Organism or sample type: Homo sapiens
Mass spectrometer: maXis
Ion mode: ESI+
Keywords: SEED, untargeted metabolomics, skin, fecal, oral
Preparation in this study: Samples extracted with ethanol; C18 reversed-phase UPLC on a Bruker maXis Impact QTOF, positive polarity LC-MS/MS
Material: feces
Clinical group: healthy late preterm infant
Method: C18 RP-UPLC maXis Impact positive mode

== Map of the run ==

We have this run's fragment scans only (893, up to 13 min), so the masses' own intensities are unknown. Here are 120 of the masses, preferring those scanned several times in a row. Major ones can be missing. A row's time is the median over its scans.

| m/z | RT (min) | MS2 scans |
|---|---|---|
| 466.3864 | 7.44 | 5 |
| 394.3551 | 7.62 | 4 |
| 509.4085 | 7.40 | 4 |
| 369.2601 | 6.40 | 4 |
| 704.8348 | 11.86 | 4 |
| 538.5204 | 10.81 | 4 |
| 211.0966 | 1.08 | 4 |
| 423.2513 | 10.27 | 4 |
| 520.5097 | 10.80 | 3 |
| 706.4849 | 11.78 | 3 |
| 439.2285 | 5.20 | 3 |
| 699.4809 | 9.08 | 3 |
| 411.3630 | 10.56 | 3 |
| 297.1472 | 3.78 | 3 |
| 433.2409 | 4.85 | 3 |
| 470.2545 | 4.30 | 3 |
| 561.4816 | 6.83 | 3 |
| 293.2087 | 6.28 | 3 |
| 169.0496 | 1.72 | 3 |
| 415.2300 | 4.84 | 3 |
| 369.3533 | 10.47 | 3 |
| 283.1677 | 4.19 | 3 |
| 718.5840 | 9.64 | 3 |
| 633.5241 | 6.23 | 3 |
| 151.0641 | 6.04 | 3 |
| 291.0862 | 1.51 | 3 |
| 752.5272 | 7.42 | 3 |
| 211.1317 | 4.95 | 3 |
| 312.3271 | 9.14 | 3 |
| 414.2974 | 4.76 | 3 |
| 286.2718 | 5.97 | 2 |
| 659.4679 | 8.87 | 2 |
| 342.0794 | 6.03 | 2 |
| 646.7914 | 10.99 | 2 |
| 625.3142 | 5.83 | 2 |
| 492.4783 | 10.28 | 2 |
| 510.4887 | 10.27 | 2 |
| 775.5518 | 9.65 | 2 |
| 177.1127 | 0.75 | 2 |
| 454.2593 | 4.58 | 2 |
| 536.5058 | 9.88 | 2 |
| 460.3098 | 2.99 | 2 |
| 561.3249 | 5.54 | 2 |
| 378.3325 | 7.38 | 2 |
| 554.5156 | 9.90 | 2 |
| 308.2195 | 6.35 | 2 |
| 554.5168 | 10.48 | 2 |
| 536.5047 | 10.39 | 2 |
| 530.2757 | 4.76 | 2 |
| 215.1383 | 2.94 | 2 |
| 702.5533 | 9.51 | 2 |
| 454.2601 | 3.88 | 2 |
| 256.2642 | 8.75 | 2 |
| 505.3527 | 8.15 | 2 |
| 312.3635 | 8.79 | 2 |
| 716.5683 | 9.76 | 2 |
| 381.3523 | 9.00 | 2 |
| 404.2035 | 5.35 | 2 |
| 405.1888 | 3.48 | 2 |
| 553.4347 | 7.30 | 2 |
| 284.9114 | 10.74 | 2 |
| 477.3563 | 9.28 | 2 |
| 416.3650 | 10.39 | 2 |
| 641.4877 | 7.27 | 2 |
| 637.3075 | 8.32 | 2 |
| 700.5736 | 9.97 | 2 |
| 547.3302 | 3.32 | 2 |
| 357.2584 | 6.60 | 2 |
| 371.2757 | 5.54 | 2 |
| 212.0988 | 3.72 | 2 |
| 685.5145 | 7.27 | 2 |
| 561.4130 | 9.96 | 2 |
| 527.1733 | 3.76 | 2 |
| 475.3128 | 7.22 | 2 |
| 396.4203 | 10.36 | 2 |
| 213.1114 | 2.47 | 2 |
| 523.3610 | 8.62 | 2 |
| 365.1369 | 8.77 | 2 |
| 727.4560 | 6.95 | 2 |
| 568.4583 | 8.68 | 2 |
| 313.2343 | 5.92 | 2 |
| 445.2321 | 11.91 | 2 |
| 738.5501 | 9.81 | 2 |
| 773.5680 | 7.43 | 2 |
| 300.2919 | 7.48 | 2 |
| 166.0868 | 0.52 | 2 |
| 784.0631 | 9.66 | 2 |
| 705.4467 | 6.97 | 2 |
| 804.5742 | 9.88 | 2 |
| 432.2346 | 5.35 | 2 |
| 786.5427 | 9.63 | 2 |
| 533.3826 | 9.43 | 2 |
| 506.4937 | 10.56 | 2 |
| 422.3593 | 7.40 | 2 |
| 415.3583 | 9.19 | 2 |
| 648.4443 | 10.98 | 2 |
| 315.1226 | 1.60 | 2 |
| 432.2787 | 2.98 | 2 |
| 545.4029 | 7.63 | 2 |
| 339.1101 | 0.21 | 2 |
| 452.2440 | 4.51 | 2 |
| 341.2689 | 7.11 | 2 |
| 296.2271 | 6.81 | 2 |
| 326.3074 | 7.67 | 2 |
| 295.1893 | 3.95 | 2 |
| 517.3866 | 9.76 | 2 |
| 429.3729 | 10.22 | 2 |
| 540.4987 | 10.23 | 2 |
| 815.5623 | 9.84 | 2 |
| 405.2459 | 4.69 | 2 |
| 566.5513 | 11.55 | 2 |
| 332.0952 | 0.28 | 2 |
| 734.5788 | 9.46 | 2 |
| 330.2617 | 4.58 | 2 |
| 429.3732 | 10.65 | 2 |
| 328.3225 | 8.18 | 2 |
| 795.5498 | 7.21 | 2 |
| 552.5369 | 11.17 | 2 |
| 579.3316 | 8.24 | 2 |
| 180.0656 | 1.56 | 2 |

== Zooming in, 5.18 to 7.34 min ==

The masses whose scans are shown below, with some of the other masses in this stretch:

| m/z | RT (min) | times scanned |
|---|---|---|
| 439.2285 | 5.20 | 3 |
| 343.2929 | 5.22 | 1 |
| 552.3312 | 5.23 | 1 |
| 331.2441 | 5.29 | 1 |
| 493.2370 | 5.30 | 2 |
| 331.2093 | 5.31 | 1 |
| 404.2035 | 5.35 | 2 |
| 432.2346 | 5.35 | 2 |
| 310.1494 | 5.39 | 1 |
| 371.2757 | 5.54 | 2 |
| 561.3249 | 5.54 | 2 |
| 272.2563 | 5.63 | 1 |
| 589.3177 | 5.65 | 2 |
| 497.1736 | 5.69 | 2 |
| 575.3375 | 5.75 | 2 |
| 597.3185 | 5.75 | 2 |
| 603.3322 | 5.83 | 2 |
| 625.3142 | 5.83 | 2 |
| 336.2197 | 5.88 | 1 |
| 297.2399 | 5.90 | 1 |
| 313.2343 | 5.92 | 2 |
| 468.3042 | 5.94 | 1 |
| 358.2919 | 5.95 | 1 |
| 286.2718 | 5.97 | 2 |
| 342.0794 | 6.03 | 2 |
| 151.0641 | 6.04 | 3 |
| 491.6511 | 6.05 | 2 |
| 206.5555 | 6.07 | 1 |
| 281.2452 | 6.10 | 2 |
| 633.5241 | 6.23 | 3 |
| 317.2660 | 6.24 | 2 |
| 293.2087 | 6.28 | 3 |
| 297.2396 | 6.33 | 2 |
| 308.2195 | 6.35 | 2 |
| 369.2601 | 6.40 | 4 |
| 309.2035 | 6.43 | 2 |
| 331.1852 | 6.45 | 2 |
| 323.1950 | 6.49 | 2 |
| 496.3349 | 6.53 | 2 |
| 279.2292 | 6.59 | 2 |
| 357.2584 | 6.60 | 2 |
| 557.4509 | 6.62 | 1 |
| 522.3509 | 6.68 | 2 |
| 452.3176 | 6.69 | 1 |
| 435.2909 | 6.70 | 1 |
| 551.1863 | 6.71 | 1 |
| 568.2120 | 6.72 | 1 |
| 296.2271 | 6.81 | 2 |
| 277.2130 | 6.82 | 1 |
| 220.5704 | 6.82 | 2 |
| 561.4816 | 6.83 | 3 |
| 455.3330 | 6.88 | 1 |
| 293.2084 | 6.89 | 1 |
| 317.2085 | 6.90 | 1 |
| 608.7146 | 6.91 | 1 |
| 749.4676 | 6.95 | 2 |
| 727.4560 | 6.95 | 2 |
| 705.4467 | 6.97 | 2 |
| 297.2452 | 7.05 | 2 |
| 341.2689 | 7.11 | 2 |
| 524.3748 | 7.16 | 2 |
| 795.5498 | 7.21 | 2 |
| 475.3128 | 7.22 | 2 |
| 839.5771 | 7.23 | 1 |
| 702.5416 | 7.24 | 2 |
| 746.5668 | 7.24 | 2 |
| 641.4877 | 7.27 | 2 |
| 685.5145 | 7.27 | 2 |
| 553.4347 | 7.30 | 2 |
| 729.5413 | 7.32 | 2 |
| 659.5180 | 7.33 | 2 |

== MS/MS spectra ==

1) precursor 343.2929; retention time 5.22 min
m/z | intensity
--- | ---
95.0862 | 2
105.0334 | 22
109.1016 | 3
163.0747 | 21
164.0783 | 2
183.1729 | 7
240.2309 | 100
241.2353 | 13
Composition C19H39N2O3+; not identified further.
Peak assignments: m/z 105.0334 C7H5O+; m/z 163.0747 C10H11O2+; m/z 183.1729 C12H23O+; m/z 240.2309 C15H30NO+

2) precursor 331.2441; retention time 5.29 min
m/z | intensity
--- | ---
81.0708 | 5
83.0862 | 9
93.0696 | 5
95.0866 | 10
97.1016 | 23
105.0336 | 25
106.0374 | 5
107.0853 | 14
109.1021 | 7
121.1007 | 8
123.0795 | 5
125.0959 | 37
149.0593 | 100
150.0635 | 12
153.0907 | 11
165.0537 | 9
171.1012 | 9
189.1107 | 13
C18H35O5+; most likely C18H34O5 as [M+H]+. No structure assigned. This scan alone may not settle the call.
Peak assignments: m/z 81.0708 C6H9+; m/z 83.0862 C6H11+; m/z 93.0696 C7H9+; m/z 95.0866 C7H11+; m/z 97.1016 C7H13+; m/z 105.0336 C7H5O+; m/z 107.0853 C8H11+; m/z 109.1021 C8H13+; m/z 121.1007 C9H13+; m/z 123.0795 C8H11O+; m/z 125.0959 C8H13O+; m/z 149.0593 C9H9O2+; m/z 153.0907 C9H13O2+; m/z 171.1012 C9H15O3+; m/z 189.1107 C9H17O4+

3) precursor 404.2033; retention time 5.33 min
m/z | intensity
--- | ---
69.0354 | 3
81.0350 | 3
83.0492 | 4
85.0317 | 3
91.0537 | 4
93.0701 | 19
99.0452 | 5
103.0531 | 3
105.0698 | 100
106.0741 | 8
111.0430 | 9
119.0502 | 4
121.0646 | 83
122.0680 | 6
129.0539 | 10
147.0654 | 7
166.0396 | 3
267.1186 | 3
C22H30NO6+; most likely C22H26O6 as [M+NH4]+. No structure assigned.
Structure candidates for C22H26O6 [M+NH4]+, most likely first: Cc1ccc(C2OC3COC(c4ccc(C)cc4)OC3C(C(O)CO)O2)cc1, p=0.47; Cc1ccc(C2OCC(C(O)C(O)C3COC(c4ccc(C)cc4)O3)O2)cc1, p=0.09; Cc1ccccc1C1OC2COC(c3ccccc3C)OC2C(C(O)CO)O1, p=0.04; Cc1ccc(C2OCC(C3OC(c4ccc(C)cc4)OC3C(O)CO)O2)cc1, p=0.03; something else, p=0.37
Peak assignments: m/z 83.0492 C5H7O+; m/z 91.0537 C7H7+; m/z 93.0701 C7H9+; m/z 99.0452 C5H7O2+; m/z 105.0698 C8H9+; m/z 111.0430 C6H7O2+; m/z 121.0646 C8H9O+; m/z 129.0539 C6H9O3+; m/z 147.0654 C6H11O4+

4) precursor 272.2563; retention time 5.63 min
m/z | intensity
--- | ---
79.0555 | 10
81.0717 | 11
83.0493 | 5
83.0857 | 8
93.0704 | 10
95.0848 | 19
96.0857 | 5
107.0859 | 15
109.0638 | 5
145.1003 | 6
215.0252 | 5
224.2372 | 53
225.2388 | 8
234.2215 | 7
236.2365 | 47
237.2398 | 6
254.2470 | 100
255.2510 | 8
C16H34NO2+; most likely C16H33NO2 as [M+H]+. No structure assigned.
Peak assignments: m/z 79.0555 C6H7+; m/z 81.0717 C6H9+; m/z 83.0493 C5H7O+; m/z 83.0857 C6H11+; m/z 93.0704 C7H9+; m/z 95.0848 C7H11+; m/z 107.0859 C8H11+; m/z 109.0638 C7H9O+; m/z 224.2372 C15H30N+ (CH4O2 lost); m/z 236.2365 C16H30N+ (2 H2O lost); m/z 254.2470 C16H32NO+ (H2O lost)

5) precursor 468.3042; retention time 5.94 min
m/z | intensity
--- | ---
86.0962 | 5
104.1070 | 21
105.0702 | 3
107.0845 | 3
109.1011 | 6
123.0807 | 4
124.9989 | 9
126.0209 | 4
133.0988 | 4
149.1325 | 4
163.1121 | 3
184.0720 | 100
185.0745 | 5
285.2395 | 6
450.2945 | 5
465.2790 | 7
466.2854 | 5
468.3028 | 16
Composition C22H47NO7P+; not identified further.
Peak assignments: m/z 86.0962 C5H12N+; m/z 104.1070 C5H14NO+; m/z 109.1011 C8H13+; m/z 124.9989 C2H6O4P+; m/z 184.0720 C5H15NO4P+; m/z 285.2395 C17H33O3+; m/z 450.2945 C22H45NO6P+ (H2O lost)

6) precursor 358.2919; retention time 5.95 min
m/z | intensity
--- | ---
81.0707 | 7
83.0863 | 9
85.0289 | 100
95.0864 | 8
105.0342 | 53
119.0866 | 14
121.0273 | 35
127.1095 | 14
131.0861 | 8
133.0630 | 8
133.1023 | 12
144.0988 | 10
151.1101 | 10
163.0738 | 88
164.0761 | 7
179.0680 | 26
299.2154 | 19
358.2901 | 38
Composition C20H40NO4+; not identified further.
Peak assignments: m/z 81.0707 C6H9+; m/z 83.0863 C6H11+; m/z 85.0289 C4H5O2+; m/z 95.0864 C7H11+; m/z 105.0342 C7H5O+; m/z 119.0866 C9H11+; m/z 121.0273 C7H5O2+; m/z 131.0861 C10H11+; m/z 133.1023 C10H13+; m/z 151.1101 C10H15O+; m/z 163.0738 C10H11O2+

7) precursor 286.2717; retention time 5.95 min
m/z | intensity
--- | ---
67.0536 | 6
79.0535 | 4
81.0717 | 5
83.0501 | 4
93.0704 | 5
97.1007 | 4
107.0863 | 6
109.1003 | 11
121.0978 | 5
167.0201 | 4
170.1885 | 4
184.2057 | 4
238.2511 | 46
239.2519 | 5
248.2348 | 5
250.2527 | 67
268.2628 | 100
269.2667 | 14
C17H36NO2+; most likely C17H35NO2 as [M+H]+. No structure assigned.
Peak assignments: m/z 67.0536 C5H7+; m/z 79.0535 C6H7+; m/z 81.0717 C6H9+; m/z 83.0501 C5H7O+; m/z 93.0704 C7H9+; m/z 97.1007 C7H13+; m/z 107.0863 C8H11+; m/z 109.1003 C8H13+; m/z 184.2057 C12H26N+; m/z 238.2511 C16H32N+ (CH4O2 lost); m/z 250.2527 C17H32N+ (2 H2O lost); m/z 268.2628 C17H34NO+ (H2O lost)

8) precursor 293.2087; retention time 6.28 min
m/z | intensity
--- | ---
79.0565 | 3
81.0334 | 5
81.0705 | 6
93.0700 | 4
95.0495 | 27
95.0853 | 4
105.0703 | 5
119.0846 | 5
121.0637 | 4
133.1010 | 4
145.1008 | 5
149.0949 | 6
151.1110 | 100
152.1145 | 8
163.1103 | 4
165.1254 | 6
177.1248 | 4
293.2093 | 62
Composition C18H29O3+; not identified further.
Peak assignments: m/z 81.0334 C5H5O+; m/z 81.0705 C6H9+; m/z 95.0495 C6H7O+; m/z 105.0703 C8H9+; m/z 119.0846 C9H11+; m/z 145.1008 C11H13+; m/z 149.0949 C10H13O+; m/z 151.1110 C10H15O+; m/z 293.2093 C18H29O3+ precursor

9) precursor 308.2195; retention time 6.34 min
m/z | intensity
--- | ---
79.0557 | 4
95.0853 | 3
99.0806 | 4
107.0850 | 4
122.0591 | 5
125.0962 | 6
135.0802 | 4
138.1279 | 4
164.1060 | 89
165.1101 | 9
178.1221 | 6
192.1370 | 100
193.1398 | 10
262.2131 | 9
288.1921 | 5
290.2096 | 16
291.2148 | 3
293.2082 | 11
C18H30NO3+; most likely C18H29NO3 as [M+H]+. No structure assigned.
Structure candidates for C18H29NO3 [M+H]+, most likely first: CCCCCc1ccc(C(=O)CCCCCCCC(=O)O)[nH]1 (in silico), p=0.15; something else, p=0.85
Peak assignments: m/z 122.0591 C7H8NO+; m/z 125.0962 C8H13O+; m/z 164.1060 C10H14NO+; m/z 178.1221 C11H16NO+; m/z 192.1370 C12H18NO+; m/z 290.2096 C18H28NO2+ (H2O lost)

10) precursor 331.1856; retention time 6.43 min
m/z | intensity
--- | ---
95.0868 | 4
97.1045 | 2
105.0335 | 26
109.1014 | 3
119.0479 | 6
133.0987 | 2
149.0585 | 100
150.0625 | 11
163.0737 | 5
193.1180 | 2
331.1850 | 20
Tentatively 2-(2-heptoxyethoxy)ethyl benzoate, CCCCCCCOCCOCCOC(=O)c1ccccc1 (C18H28O4, [M+Na]+).
Structure candidates for C18H28O4 [M+Na]+, most likely first: 2-(2-heptoxyethoxy)ethyl benzoate, CCCCCCCOCCOCCOC(=O)c1ccccc1, p=0.58; something else, p=0.42
Peak assignments: m/z 95.0868 C7H11+; m/z 105.0335 C7H5O+; m/z 331.1850 C18H28NaO4+ precursor

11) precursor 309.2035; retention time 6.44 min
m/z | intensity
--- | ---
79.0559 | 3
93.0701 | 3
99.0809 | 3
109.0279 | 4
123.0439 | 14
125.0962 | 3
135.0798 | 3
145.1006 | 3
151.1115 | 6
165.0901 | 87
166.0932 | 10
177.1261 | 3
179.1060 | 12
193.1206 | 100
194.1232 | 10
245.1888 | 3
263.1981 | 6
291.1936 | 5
Comes out with scan 10, and the two masses fit one molecule, C18H28O4, as [M+Na]+ there and [M+H]+ here. The ion is then C18H29O4+.
Peak assignments: m/z 123.0439 C7H7O2+; m/z 151.1115 C10H15O+; m/z 165.0901 C10H13O2+; m/z 179.1060 C11H15O2+; m/z 193.1206 C12H17O2+; m/z 263.1981 C17H27O2+ (CH2O2 lost); m/z 291.1936 C18H27O3+ (H2O lost)

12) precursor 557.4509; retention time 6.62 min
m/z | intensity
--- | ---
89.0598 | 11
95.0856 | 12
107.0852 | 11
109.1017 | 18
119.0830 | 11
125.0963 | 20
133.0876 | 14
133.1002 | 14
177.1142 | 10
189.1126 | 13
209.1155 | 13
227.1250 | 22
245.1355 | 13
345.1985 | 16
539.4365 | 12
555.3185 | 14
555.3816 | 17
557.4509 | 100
Ion formula probably C36H61O4+. This scan alone may not settle the call.
Peak assignments: m/z 95.0856 C7H11+; m/z 107.0852 C8H11+; m/z 109.1017 C8H13+; m/z 125.0963 C8H13O+; m/z 133.1002 C10H13+; m/z 189.1126 C9H17O4+; m/z 209.1155 C12H17O3+; m/z 245.1355 C19H17+; m/z 557.4509 C36H61O4+ precursor

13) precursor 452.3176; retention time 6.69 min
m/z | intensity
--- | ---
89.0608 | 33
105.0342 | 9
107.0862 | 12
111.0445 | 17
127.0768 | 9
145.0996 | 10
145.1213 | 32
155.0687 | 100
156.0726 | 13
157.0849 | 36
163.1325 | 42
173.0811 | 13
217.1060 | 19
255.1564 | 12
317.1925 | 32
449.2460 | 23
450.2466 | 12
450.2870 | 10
Tentatively Bis[2-(2-butoxyethoxy)ethyl] hexandioate, CCCCOCCOCCOC(=O)CCCCC(=O)OCCOCCOCCCC (C22H42O8, [M+NH4]+).
Structure candidates for C22H42O8 [M+NH4]+, most likely first: Bis[2-(2-butoxyethoxy)ethyl] hexandioate, CCCCOCCOCCOC(=O)CCCCC(=O)OCCOCCOCCCC, p=0.64; bis[2-[2-(2-methylpropoxy)ethoxy]ethyl] hexanedioate, CC(C)COCCOCCOC(=O)CCCCC(=O)OCCOCCOCC(C)C, p=0.05; something else, p=0.31
Peak assignments: m/z 89.0608 C4H9O2+; m/z 105.0342 C7H5O+; m/z 107.0862 C8H11+; m/z 111.0445 C6H7O2+; m/z 127.0768 C7H11O2+; m/z 145.0996 C11H13+; m/z 145.1213 C8H17O2+; m/z 155.0687 C8H11O3+; m/z 157.0849 C8H13O3+; m/z 163.1325 C8H19O3+; m/z 173.0811 C8H13O4+; m/z 217.1060 C10H17O5+

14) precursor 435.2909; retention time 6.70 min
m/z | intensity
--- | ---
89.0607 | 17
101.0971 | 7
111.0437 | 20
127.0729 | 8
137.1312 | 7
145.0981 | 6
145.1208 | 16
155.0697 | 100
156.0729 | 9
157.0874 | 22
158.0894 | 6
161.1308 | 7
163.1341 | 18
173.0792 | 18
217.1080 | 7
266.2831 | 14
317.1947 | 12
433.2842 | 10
Elutes with scan 13, and together they fit one molecule, C22H42O8, as [M+NH4]+ there and [M+H]+ here. [M+H]+ of C22H42O8, probably Bis[2-(2-butoxyethoxy)ethyl] hexandioate, CCCCOCCOCCOC(=O)CCCCC(=O)OCCOCCOCCCC.
Structure candidates for C22H42O8 [M+H]+, most likely first: Bis[2-(2-butoxyethoxy)ethyl] hexandioate, CCCCOCCOCCOC(=O)CCCCC(=O)OCCOCCOCCCC, p=0.72; bis[2-[2-(2-methylpropoxy)ethoxy]ethyl] hexanedioate, CC(C)COCCOCCOC(=O)CCCCC(=O)OCCOCCOCC(C)C, p=0.05; something else, p=0.23
Peak assignments: m/z 89.0607 C4H9O2+; m/z 101.0971 C6H13O+; m/z 111.0437 C6H7O2+; m/z 137.1312 C10H17+; m/z 145.1208 C8H17O2+; m/z 155.0697 C8H11O3+; m/z 157.0874 C8H13O3+; m/z 161.1308 C12H17+; m/z 163.1341 C8H19O3+; m/z 173.0792 C8H13O4+; m/z 217.1080 C10H17O5+; m/z 317.1947 C16H29O6+

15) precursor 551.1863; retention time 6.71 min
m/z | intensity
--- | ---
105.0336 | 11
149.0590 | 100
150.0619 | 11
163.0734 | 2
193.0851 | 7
Ion formula probably C30H31O10+. This scan alone may not settle the call.
Peak assignments: m/z 105.0336 C7H5O+; m/z 149.0590 C9H9O2+; m/z 193.0851 C11H13O3+

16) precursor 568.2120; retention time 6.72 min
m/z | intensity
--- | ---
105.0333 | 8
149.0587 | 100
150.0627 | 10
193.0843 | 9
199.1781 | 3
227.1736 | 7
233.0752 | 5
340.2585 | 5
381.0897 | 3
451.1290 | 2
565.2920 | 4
C30H34NO10+; most likely C30H30O10 as [M+NH4]+. No structure assigned. This scan alone may not settle the call.
Structure candidates for C30H30O10 [M+NH4]+, most likely first: O=C(OCCOCCOC(=O)c1ccccc1C(=O)OCCOCCOC(=O)c1ccccc1)c1ccccc1 (in silico), p=0.12; O=C(OCCOCCOC(=O)c1ccc(C(=O)OCCOCCOC(=O)c2ccccc2)cc1)c1ccccc1 (in silico), p=0.05; something else, p=0.83
Peak assignments: m/z 105.0333 C7H5O+; m/z 149.0587 C9H9O2+; m/z 193.0843 C11H13O3+

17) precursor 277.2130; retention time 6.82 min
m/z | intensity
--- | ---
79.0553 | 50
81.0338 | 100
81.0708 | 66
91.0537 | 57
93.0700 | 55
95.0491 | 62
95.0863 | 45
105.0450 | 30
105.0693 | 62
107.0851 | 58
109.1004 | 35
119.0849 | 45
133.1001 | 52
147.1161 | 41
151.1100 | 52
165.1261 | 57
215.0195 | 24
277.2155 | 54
Ion formula probably C18H29O2+. This scan alone may not settle the call.
Peak assignments: m/z 79.0553 C6H7+; m/z 81.0338 C5H5O+; m/z 81.0708 C6H9+; m/z 91.0537 C7H7+; m/z 93.0700 C7H9+; m/z 95.0491 C6H7O+; m/z 95.0863 C7H11+; m/z 105.0693 C8H9+; m/z 107.0851 C8H11+; m/z 109.1004 C8H13+; m/z 119.0849 C9H11+; m/z 133.1001 C10H13+; m/z 147.1161 C11H15+; m/z 165.1261 C11H17O+; m/z 277.2155 C18H29O2+ precursor

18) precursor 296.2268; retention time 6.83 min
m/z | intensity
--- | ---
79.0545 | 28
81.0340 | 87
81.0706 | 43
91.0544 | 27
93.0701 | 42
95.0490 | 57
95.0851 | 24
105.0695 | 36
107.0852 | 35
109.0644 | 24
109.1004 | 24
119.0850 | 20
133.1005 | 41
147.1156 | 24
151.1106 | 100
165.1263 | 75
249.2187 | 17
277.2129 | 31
Tentatively the lipid FA 18:3;O (C18H30O3, [M+H]+). What was isolated is the M+1 isotope of that ion.

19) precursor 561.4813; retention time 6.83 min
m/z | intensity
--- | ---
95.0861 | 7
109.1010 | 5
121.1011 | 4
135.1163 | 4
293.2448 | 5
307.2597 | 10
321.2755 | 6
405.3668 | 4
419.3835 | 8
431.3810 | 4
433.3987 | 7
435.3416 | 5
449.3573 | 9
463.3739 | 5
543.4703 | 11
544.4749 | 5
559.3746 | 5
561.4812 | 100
Composition C36H65O4+; not identified further.

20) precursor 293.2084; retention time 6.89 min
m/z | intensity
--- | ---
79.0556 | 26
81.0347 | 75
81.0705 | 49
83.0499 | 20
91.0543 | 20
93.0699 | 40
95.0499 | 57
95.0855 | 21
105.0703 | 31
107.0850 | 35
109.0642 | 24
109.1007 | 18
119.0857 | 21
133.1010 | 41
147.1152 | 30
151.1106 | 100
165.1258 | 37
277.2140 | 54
Composition C18H29O3+; not identified further.
Peak assignments: m/z 79.0556 C6H7+; m/z 81.0347 C5H5O+; m/z 81.0705 C6H9+; m/z 83.0499 C5H7O+; m/z 91.0543 C7H7+; m/z 93.0699 C7H9+; m/z 95.0499 C6H7O+; m/z 95.0855 C7H11+; m/z 105.0703 C8H9+; m/z 107.0850 C8H11+; m/z 109.0642 C7H9O+; m/z 109.1007 C8H13+; m/z 119.0857 C9H11+; m/z 133.1010 C10H13+; m/z 147.1152 C11H15+; m/z 151.1106 C10H15O+; m/z 165.1258 C11H17O+

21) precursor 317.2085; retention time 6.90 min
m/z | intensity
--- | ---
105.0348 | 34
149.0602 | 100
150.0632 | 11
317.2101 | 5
Tentatively the lipid FA 18:3;O (C18H30O3, [M+Na]+). Another ion of the same compound would help confirm this.
Peak assignments: m/z 105.0348 C7H5O+; m/z 149.0602 C9H9O2+; m/z 317.2101 C18H30NaO3+ precursor

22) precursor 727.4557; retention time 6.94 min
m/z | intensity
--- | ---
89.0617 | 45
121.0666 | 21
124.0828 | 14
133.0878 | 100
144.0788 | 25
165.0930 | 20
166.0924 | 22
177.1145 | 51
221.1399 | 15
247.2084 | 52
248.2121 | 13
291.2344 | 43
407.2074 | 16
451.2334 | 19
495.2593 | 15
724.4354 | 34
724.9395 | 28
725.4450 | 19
Ion formula probably C37H68NaO12+. Another ion of the same compound would help confirm this.
Peak assignments: m/z 89.0617 C4H9O2+; m/z 121.0666 C8H9O+; m/z 133.0878 C6H13O3+; m/z 165.0930 C10H13O2+; m/z 177.1145 C8H17O4+; m/z 221.1399 C10H21O5+; m/z 247.2084 C17H27O+; m/z 291.2344 C19H31O2+; m/z 407.2074 C20H32NaO7+; m/z 451.2334 C22H36NaO8+; m/z 495.2593 C24H40NaO9+

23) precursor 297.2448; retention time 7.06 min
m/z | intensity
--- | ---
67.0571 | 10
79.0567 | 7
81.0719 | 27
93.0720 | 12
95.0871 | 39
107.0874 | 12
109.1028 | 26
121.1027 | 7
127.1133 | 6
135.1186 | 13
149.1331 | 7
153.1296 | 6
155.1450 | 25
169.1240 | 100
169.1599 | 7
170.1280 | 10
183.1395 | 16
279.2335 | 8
Ion formula probably C18H33O3+. This scan alone may not settle the call.
Peak assignments: m/z 81.0719 C6H9+; m/z 95.0871 C7H11+; m/z 107.0874 C8H11+; m/z 109.1028 C8H13+; m/z 121.1027 C9H13+; m/z 127.1133 C8H15O+; m/z 135.1186 C10H15+; m/z 149.1331 C11H17+; m/z 155.1450 C10H19O+; m/z 169.1240 C10H17O2+; m/z 169.1599 C11H21O+; m/z 183.1395 C11H19O2+; m/z 279.2335 C18H31O2+ (H2O lost)

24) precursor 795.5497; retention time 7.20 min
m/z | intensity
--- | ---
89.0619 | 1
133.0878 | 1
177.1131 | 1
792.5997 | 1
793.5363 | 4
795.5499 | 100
Ion formula probably C39H80NaO14+. Another ion of the same compound would help confirm this.

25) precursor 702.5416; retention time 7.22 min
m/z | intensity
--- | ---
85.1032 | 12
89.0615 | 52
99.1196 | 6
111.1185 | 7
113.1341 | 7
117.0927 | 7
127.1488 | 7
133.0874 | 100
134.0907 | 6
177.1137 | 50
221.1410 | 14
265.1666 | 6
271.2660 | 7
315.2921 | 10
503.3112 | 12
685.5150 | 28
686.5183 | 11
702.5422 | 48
[M+NH4]+ of C35H72O12; a weak lead is CCCCCCCCCCCCCOCCOCCOCCOCCOCCOCCOCCOCCOCCOCCOCCO or something close to it.
Structure candidates for C35H72O12 [M+NH4]+, most likely first: CCCCCCCCCCCCCOCCOCCOCCOCCOCCOCCOCCOCCOCCOCCOCCO, p=0.41; CC(C)CCCCCCCCCCOCCOCCOCCOCCOCCOCCOCCOCCOCCOCCOCCO, p=0.07; something else, p=0.52
Peak assignments: m/z 85.1032 C6H13+; m/z 89.0615 C4H9O2+; m/z 111.1185 C8H15+; m/z 113.1341 C8H17+; m/z 117.0927 C6H13O2+; m/z 127.1488 C9H19+; m/z 133.0874 C6H13O3+; m/z 177.1137 C8H17O4+; m/z 265.1666 C12H25O6+; m/z 271.2660 C17H35O2+; m/z 503.3112 C22H47O12+; m/z 685.5150 C35H73O12+ (NH3 lost); m/z 702.5422 C35H76NO12+ precursor

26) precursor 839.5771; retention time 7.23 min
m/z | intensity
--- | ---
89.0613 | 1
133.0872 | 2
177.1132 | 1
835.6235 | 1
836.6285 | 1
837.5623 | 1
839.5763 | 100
Ion formula probably C41H84NaO15+. This scan alone may not settle the call.
Structure candidates for C41H84O15 [M+Na]+, most likely first: CCCCCCCCCCCCCOCCOCCOCCOCCOCCOCCOCCOCCOCCOCCOCCOCCOCCOCCO, p=0.25; CC(C)CCCCCCCCCCOCCOCCOCCOCCOCCOCCOCCOCCOCCOCCOCCOCCOCCOCCO, p=0.03; something else, p=0.72
Peak assignments: m/z 89.0613 C4H9O2+; m/z 133.0872 C6H13O3+; m/z 177.1132 C8H17O4+; m/z 839.5763 C41H84NaO15+ precursor

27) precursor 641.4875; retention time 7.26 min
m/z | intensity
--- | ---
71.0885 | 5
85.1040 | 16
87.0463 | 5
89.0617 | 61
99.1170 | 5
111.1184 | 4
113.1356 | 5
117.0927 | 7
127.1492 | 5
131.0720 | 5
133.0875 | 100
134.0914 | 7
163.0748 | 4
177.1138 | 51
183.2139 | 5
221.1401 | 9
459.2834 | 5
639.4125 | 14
Ion formula probably C33H69O11+. This scan alone may not settle the call.
Structure candidates for C33H68O11 [M+H]+, most likely first: C13-Alcohol-10-ethoxylate, CCCCCCCCCCCCCOCCOCCOCCOCCOCCOCCOCCOCCOCCOCCO, p=0.21; something else, p=0.79
Peak assignments: m/z 89.0617 C4H9O2+; m/z 99.1170 C7H15+; m/z 111.1184 C8H15+; m/z 117.0927 C6H13O2+; m/z 127.1492 C9H19+; m/z 131.0720 C6H11O3+; m/z 133.0875 C6H13O3+; m/z 163.0748 C10H11O2+; m/z 177.1138 C8H17O4+; m/z 221.1401 C10H21O5+; m/z 459.2834 C20H43O11+

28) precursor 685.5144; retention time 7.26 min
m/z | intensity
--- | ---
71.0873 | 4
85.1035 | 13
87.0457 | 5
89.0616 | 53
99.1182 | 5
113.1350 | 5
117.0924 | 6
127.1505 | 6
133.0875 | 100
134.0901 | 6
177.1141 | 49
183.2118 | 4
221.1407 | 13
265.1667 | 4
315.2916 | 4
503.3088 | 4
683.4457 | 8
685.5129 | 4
Comes out with scan 25, and the two masses fit one molecule, C35H72O12, as [M+NH4]+ there and [M+H]+ here. [M+H]+ of C35H72O12; a weak lead is CCCCCCCCCCCCCOCCOCCOCCOCCOCCOCCOCCOCCOCCOCCOCCO or something close to it.
Structure candidates for C35H72O12 [M+H]+, most likely first: CCCCCCCCCCCCCOCCOCCOCCOCCOCCOCCOCCOCCOCCOCCOCCO, p=0.42; CC(C)CCCCCCCCCCOCCOCCOCCOCCOCCOCCOCCOCCOCCOCCOCCO, p=0.05; something else, p=0.53
Peak assignments: m/z 87.0457 C4H7O2+; m/z 89.0616 C4H9O2+; m/z 99.1182 C7H15+; m/z 117.0924 C6H13O2+; m/z 133.0875 C6H13O3+; m/z 177.1141 C8H17O4+; m/z 183.2118 C13H27+; m/z 221.1407 C10H21O5+; m/z 503.3088 C22H47O12+; m/z 685.5129 C35H73O12+ precursor

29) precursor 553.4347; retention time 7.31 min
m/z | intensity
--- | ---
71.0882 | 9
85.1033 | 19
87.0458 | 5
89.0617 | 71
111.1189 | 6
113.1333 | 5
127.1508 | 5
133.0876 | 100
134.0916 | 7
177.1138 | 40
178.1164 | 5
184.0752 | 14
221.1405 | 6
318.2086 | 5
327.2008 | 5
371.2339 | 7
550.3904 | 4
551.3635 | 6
Ion formula probably C29H61O9+. This scan alone may not settle the call.
Structure candidates for C29H60O9 [M+H]+, most likely first: CCCCCCCCCCCCCOCCOCCOCCOCCOCCOCCOCCOCCO, p=0.11; something else, p=0.89
Peak assignments: m/z 87.0458 C4H7O2+; m/z 89.0617 C4H9O2+; m/z 111.1189 C8H15+; m/z 113.1333 C8H17+; m/z 133.0876 C6H13O3+; m/z 177.1138 C8H17O4+; m/z 221.1405 C10H21O5+; m/z 327.2008 C14H31O8+

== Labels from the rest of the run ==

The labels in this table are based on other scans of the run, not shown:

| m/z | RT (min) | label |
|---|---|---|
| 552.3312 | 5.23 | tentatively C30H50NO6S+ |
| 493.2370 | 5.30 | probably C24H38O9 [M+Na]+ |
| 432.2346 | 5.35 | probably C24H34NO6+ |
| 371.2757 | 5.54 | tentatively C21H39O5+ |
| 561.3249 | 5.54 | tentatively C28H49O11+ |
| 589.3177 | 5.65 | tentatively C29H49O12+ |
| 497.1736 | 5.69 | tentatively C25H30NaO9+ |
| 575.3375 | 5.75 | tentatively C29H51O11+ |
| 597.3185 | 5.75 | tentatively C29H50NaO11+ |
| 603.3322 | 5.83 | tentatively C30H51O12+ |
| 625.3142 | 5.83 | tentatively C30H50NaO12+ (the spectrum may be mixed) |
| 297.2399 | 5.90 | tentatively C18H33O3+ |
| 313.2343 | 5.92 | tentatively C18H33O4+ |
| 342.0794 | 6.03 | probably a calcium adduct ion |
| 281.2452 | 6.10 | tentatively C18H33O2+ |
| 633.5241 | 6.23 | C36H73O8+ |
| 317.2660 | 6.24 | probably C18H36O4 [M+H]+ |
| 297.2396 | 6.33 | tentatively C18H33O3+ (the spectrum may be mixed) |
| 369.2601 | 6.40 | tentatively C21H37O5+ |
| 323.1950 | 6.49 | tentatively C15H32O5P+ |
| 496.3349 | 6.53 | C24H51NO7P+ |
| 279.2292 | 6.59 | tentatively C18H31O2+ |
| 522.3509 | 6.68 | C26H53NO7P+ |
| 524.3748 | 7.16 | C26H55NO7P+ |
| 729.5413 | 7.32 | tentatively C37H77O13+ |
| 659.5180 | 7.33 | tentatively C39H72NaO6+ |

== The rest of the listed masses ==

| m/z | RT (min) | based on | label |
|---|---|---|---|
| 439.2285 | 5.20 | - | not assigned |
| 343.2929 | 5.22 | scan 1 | C19H39N2O3+ |
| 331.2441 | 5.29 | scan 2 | probably C18H34O5 [M+H]+ |
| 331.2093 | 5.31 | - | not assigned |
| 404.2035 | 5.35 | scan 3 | probably C22H26O6 [M+NH4]+ |
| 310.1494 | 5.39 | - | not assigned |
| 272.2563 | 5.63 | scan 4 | probably C16H33NO2 [M+H]+ |
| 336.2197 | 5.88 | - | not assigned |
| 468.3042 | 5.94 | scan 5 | C22H47NO7P+ |
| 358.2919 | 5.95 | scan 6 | C20H40NO4+ |
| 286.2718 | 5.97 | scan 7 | probably C17H35NO2 [M+H]+ |
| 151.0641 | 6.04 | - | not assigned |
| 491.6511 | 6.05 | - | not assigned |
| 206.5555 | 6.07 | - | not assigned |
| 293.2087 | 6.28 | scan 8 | C18H29O3+ |
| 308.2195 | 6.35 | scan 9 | probably C18H29NO3 [M+H]+ |
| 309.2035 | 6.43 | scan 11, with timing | probably [M+H]+ of the molecule that gives 331.1852 (tentatively 2-(2-heptoxyethoxy)ethyl benzoate), usually a lab contaminant |
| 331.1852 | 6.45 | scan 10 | tentatively 2-(2-heptoxyethoxy)ethyl benzoate, C18H28O4 [M+Na]+, usually a lab contaminant |
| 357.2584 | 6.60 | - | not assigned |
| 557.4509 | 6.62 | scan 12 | tentatively C36H61O4+ |
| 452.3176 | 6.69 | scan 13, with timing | probably [M+NH4]+ of the molecule that gives 435.2909 (likely Bis[2-(2-butoxyethoxy)ethyl] hexandioate), usually a lab contaminant |
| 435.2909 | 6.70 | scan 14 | likely Bis[2-(2-butoxyethoxy)ethyl] hexandioate, C22H42O8 [M+H]+, usually a lab contaminant |
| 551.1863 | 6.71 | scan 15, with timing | probably [M+H]+ of the molecule that gives 568.2120 (C30H30O10) |
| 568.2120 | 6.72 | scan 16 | probably C30H30O10 [M+NH4]+ |
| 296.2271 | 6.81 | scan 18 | perhaps an isotope peak of C18H31O3+ |
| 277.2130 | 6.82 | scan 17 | tentatively C18H29O2+ |
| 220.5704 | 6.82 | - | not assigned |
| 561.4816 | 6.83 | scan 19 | probably C36H65O4+ |
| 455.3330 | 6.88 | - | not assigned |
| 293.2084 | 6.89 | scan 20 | C18H29O3+ |
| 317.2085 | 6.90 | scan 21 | tentatively FA 18:3;O, C18H30O3 [M+Na]+ |
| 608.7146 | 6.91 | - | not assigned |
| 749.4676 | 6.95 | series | likely a PEG-type polymer or detergent, in a series with steps of C2H4O |
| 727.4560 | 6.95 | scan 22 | tentatively C37H68NaO12+, in a PEG-type series, so probably a contaminant |
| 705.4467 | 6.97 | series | likely a PEG-type polymer or detergent, in a series with steps of C2H4O |
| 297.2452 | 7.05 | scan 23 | tentatively C18H33O3+ |
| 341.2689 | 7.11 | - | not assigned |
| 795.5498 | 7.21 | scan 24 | tentatively C39H80NaO14+ |
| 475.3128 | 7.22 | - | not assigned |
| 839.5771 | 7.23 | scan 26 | tentatively C41H84NaO15+ |
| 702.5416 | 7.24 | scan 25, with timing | probably [M+NH4]+ of the molecule that gives 685.5145 (C35H72O12), usually a lab contaminant |
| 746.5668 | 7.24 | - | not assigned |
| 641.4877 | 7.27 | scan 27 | tentatively C33H69O11+ |
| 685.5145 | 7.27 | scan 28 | tentatively CCCCCCCCCCCCCOCCOCCOCCOCCOCCOCCOCCOCCOCCOCCOCCO or an isomer, C35H72O12 [M+H]+, usually a lab contaminant |
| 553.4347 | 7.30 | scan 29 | tentatively C29H61O9+ |

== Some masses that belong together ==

- At 6.45 min, 2 masses probably come from one molecule, tentatively 2-(2-heptoxyethoxy)ethyl benzoate (C18H28O4), usually a lab contaminant: 331.1852 [M+Na]+ and 309.2035 [M+H]+.
- At 6.70 min, 2 masses probably come from one molecule, likely Bis[2-(2-butoxyethoxy)ethyl] hexandioate (C22H42O8), usually a lab contaminant: 435.2909 [M+H]+ and 452.3176 [M+NH4]+.
- At 6.72 min, 2 masses probably come from one molecule, C30H30O10: 568.2120 [M+NH4]+ and 551.1863 [M+H]+.
- At 7.27 min, 2 masses probably come from one molecule, tentatively CCCCCCCCCCCCCOCCOCCOCCOCCOCCOCCOCCOCCOCCOCCOCCO or an isomer (C35H72O12), usually a lab contaminant: 685.5145 [M+H]+ and 702.5416 [M+NH4]+.